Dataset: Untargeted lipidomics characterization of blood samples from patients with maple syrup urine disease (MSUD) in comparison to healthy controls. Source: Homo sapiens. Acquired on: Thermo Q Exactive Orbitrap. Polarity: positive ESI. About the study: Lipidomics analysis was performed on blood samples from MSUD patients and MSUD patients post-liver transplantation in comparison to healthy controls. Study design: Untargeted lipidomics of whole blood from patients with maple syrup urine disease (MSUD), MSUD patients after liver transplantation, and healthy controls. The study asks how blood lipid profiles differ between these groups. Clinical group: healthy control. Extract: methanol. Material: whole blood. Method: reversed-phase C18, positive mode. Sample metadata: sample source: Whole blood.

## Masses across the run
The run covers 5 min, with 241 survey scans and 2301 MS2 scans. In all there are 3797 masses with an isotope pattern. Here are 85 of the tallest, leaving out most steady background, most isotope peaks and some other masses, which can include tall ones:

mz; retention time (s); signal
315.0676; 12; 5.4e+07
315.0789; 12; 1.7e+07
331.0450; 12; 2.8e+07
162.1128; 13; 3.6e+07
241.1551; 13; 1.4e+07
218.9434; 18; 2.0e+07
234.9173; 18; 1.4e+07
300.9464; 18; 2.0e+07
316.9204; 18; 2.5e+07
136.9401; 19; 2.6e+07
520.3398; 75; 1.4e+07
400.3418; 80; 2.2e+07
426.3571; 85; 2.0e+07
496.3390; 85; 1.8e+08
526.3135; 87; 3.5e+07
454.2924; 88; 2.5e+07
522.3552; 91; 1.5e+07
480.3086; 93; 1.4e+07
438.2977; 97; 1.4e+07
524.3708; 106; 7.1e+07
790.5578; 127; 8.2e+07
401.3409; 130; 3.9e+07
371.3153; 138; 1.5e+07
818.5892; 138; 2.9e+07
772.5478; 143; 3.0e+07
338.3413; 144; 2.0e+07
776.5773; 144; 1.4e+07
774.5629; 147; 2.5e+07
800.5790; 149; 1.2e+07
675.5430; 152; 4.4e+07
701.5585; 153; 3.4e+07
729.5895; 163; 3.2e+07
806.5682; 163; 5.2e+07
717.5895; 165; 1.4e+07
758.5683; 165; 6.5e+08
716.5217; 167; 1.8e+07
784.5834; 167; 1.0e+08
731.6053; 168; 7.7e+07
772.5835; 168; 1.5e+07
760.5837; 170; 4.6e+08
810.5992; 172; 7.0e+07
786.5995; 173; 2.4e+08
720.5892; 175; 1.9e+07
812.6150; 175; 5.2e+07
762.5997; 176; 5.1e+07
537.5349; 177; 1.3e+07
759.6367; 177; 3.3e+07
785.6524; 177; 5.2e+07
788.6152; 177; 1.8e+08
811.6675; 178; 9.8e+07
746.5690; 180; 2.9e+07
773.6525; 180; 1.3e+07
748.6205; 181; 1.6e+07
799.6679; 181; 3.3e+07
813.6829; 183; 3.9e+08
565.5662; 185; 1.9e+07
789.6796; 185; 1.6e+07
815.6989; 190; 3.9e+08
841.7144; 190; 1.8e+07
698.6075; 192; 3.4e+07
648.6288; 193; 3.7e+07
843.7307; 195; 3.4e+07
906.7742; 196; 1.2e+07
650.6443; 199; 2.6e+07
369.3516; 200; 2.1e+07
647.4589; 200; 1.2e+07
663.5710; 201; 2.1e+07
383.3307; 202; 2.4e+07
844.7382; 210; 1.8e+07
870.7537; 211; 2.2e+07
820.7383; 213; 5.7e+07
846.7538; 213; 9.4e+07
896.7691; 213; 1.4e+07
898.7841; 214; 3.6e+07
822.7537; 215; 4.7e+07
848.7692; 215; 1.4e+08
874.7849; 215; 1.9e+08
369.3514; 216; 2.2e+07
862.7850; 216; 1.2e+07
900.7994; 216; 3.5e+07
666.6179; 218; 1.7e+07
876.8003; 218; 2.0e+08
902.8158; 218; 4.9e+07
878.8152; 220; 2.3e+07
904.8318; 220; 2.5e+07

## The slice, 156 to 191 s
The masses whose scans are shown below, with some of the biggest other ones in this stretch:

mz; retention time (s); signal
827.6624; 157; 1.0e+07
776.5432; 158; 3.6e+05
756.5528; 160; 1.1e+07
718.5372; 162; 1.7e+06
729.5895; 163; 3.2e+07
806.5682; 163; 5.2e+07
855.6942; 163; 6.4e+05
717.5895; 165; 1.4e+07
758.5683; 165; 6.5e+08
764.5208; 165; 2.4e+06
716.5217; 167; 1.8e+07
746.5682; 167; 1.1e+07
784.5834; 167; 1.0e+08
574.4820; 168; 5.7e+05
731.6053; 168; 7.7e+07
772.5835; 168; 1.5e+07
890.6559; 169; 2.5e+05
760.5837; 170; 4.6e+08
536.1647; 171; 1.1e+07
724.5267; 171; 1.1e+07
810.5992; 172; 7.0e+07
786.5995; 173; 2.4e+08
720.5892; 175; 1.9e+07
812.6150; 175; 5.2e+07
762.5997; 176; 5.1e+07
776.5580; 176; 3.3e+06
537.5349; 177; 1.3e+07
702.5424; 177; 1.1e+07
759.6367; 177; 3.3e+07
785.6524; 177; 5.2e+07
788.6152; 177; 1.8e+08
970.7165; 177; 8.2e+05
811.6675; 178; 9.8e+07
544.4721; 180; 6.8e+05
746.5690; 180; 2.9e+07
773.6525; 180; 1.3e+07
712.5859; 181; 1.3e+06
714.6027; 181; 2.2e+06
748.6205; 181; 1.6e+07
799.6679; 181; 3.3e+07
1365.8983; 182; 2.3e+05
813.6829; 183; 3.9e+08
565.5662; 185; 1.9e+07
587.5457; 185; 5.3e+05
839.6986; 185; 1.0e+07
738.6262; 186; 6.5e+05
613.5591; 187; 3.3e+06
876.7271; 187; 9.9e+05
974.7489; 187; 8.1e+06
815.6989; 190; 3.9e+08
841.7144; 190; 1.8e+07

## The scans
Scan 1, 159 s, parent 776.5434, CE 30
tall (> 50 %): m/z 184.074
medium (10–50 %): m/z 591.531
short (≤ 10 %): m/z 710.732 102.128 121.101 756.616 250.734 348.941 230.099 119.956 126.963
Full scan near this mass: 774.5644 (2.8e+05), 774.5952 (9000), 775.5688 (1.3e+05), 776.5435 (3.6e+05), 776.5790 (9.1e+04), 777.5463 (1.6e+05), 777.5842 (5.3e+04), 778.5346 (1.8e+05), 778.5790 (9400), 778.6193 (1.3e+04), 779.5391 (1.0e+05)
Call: Likely formula C41H78NO10P ([M+H]+, ion C41H79NO10P+). Confidence 0.80. Likely class: Glycerophospholipids.
Peak formulas, by exact mass:
184.074 C5H15NO4P+
121.101 C9H13+
102.128 C6H16N+

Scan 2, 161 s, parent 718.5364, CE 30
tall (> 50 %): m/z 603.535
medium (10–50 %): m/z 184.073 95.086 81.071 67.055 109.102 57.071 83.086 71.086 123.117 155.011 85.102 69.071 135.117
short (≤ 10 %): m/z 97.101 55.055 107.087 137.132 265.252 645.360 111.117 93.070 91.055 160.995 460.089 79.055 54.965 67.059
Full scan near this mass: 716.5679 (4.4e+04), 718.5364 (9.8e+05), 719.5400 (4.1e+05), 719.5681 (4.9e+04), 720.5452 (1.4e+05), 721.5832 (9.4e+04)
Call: The ion is C39H77NO8P+. Confidence 0.99.
Peak formulas, by exact mass:
184.073 C5H15NO4P+
155.011 C3H8O5P+
135.117 C10H15+
123.117 C9H15+
111.117 C8H15+
109.102 C8H13+
107.087 C8H11+
97.101 C7H13+
95.086 C7H11+
93.070 C7H9+
91.055 C7H7+
85.102 C6H13+
83.086 C6H11+
81.071 C6H9+
79.055 C6H7+
71.086 C5H11+
69.071 C5H9+
67.055 C5H7+
57.071 C4H9+
55.055 C4H7+

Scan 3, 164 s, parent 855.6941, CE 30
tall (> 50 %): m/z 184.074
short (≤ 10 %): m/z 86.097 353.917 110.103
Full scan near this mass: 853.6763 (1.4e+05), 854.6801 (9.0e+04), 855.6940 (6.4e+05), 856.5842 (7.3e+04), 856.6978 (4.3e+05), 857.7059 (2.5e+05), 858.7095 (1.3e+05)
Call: Ion formula probably C49H96N2O7P+.
Peak formulas, by exact mass:
184.074 C5H15NO4P+
86.097 C5H12N+

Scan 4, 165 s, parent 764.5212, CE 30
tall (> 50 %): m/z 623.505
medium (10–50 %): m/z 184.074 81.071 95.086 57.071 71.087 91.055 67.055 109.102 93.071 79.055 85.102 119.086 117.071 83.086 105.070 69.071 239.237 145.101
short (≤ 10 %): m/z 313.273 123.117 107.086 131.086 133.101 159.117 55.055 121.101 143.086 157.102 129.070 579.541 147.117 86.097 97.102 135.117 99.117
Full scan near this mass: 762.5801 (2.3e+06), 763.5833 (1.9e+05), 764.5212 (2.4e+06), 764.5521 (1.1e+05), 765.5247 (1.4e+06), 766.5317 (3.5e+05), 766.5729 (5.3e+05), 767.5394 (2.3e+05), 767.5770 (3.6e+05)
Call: The ion is C43H75NO8P+. Confidence 1.00.
Peak formulas, by exact mass:
184.074 C5H15NO4P+
157.102 C12H13+
147.117 C11H15+
145.101 C11H13+
143.086 C11H11+
133.101 C10H13+
131.086 C10H11+
129.070 C10H9+
123.117 C9H15+
121.101 C9H13+
119.086 C9H11+
117.071 C9H9+
109.102 C8H13+
107.086 C8H11+
105.070 C8H9+
95.086 C7H11+
93.071 C7H9+
91.055 C7H7+
86.097 C5H12N+
85.102 C6H13+
83.086 C6H11+
81.071 C6H9+
79.055 C6H7+
71.087 C5H11+
69.071 C5H9+
67.055 C5H7+
57.071 C4H9+
55.055 C4H7+

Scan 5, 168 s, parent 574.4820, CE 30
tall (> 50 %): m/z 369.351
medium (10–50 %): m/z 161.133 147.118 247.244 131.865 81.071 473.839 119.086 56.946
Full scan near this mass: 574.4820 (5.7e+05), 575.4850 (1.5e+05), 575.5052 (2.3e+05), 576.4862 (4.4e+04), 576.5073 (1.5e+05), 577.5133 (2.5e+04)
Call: Likely formula C36H60O4 ([M+NH4]+, ion C36H64NO4+).

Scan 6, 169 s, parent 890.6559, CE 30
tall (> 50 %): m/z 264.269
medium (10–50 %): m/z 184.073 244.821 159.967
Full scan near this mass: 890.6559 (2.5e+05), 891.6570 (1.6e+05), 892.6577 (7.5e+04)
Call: Ion formula probably C48H92NO13+.

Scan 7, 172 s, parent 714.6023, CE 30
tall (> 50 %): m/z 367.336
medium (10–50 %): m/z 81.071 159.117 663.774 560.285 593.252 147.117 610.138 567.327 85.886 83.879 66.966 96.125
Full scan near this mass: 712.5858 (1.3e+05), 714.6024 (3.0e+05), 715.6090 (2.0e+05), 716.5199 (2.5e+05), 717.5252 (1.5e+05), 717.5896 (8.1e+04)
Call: Ion formula probably C45H80NO5+. Confidence 0.77.
Peak formulas, by exact mass:
367.336 C27H43+
159.117 C12H15+
147.117 C11H15+
81.071 C6H9+

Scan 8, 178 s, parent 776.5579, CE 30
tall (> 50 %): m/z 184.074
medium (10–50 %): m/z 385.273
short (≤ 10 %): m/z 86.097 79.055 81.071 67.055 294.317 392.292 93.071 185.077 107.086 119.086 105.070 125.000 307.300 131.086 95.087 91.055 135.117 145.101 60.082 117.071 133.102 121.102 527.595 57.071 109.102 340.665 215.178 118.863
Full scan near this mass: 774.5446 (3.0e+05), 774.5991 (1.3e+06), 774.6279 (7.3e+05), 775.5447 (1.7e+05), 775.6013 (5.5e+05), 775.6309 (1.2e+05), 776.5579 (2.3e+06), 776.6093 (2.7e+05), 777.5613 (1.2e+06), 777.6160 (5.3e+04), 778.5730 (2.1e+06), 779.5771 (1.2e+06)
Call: Ion formula probably C45H79NO7P+. Confidence 0.85. Likely class: Glycerophospholipids.
Peak formulas, by exact mass:
385.273 C18H42O6P+
294.317 C20H40N+
184.074 C5H15NO4P+
86.097 C5H12N+
81.071 C6H9+
79.055 C6H7+
67.055 C5H7+

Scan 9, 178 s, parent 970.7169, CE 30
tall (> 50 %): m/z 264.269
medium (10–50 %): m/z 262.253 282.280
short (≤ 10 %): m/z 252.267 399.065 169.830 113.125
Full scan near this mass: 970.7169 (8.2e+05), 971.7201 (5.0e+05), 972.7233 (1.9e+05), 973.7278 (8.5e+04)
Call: The ion is C54H100NO13+. This scan alone may not settle the call.

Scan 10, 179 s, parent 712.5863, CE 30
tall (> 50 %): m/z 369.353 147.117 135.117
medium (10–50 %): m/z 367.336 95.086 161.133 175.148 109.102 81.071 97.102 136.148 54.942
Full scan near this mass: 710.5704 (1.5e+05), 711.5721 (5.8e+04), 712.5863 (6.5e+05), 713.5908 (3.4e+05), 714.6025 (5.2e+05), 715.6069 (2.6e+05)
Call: Ion formula probably C45H78NO5+. Confidence 0.55.
Peak formulas, by exact mass:
369.353 C27H45+
175.148 C13H19+
161.133 C12H17+
147.117 C11H15+
135.117 C10H15+
109.102 C8H13+
97.102 C7H13+
95.086 C7H11+
81.071 C6H9+

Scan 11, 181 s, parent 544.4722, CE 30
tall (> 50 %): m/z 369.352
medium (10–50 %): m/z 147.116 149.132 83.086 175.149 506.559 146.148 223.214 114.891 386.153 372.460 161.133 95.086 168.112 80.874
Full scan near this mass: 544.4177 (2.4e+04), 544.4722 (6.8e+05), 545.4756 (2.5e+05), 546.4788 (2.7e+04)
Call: Ion formula probably C35H62NO3+.

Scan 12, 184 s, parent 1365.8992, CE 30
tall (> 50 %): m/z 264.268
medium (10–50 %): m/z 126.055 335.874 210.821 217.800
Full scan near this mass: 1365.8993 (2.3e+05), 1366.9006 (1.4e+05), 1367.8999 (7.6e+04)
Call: Ion formula probably C70H129N2O23+. This scan alone may not settle the call.

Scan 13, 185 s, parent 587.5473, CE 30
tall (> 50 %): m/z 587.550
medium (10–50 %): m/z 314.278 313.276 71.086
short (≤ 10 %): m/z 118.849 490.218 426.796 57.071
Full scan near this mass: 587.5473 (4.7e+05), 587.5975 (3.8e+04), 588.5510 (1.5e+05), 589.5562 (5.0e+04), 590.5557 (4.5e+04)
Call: The ion is C36H72N2NaO2+. This ion alone may not settle the call.

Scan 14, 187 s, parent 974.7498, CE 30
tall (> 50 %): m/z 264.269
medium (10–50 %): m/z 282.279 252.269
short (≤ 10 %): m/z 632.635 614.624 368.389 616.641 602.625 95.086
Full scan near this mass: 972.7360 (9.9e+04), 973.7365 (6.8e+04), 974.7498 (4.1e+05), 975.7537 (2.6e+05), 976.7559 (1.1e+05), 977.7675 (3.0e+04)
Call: The ion is C54H104NO13+.

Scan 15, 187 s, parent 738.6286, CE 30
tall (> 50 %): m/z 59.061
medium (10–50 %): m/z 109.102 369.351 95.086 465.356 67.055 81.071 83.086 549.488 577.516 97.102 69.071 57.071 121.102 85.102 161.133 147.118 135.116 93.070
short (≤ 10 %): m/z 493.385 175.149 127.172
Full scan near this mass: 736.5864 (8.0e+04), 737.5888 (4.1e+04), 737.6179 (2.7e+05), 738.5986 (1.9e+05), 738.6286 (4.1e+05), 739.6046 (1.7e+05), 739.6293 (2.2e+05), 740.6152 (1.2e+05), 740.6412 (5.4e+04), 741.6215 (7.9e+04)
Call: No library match. No formula scored well. Low-mass fragments fit 161.133 C12H17+, 147.118 C11H15+, 121.102 C9H13+, 109.102 C8H13+, 97.102 C7H13+, 95.086 C7H11+, 93.070 C7H9+, 85.102 C6H13+, 83.086 C6H11+, 81.071 C6H9+, 67.055 C5H7+.

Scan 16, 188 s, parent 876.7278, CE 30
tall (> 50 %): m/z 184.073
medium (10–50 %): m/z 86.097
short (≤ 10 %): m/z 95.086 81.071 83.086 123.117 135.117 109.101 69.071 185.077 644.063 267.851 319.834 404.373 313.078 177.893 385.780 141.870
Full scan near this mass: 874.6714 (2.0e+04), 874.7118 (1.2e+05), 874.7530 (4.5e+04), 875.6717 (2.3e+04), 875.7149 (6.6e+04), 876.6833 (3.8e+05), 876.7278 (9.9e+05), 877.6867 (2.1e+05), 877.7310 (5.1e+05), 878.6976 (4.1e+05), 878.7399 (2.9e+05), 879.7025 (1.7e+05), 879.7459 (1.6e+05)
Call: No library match. No formula scored well. Low-mass fragments fit 95.086 C7H11+, 86.097 C5H12N+, 81.071 C6H9+.

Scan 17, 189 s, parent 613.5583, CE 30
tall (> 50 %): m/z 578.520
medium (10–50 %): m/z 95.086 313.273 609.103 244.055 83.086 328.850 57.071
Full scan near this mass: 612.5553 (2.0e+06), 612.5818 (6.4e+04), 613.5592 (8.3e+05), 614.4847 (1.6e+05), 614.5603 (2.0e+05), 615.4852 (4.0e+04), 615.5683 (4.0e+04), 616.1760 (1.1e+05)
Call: The ion is C37H74NO5+. What was isolated is the M+1 isotope of that ion.

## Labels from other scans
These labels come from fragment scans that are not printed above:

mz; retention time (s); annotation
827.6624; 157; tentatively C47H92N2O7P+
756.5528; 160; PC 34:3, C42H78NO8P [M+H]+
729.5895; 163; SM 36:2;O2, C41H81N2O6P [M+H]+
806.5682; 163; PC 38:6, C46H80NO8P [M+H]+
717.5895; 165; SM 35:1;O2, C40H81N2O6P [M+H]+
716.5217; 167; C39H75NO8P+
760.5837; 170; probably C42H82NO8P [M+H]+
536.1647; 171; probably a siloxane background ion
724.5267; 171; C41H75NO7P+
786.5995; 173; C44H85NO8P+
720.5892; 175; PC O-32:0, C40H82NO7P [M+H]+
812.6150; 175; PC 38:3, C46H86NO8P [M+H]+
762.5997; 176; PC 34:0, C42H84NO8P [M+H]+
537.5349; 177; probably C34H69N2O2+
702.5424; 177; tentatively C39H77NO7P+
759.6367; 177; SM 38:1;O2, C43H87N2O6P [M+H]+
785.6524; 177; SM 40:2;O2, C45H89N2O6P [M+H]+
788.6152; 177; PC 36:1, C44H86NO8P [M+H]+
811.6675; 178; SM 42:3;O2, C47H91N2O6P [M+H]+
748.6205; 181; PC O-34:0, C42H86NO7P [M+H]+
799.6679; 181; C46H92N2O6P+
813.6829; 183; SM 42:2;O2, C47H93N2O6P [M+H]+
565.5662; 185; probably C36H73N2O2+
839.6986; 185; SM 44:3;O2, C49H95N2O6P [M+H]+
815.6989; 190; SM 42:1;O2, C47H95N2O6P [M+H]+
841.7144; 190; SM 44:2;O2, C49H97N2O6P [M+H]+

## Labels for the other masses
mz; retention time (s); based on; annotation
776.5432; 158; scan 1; probably C41H78NO10P [M+H]+
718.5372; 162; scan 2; C39H77NO8P+
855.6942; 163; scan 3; tentatively C49H96N2O7P+
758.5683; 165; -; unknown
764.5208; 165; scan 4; C43H75NO8P+
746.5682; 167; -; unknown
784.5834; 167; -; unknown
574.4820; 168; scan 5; probably C36H60O4 [M+NH4]+
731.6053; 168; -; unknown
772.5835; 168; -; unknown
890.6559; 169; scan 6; tentatively C48H92NO13+
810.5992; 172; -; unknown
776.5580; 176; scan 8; tentatively C45H79NO7P+
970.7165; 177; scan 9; probably C54H100NO13+
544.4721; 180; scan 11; tentatively C35H62NO3+
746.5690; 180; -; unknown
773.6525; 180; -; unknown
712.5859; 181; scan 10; tentatively C45H78NO5+
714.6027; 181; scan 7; tentatively C45H80NO5+
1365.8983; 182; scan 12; tentatively C70H129N2O23+
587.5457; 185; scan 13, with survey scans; probably an isotope peak of 586.5402, and not the ion that its scan alone suggests
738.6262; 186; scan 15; unknown
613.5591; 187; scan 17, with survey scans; probably an isotope peak of 612.5557
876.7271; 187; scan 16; unknown
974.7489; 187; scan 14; probably C54H104NO13+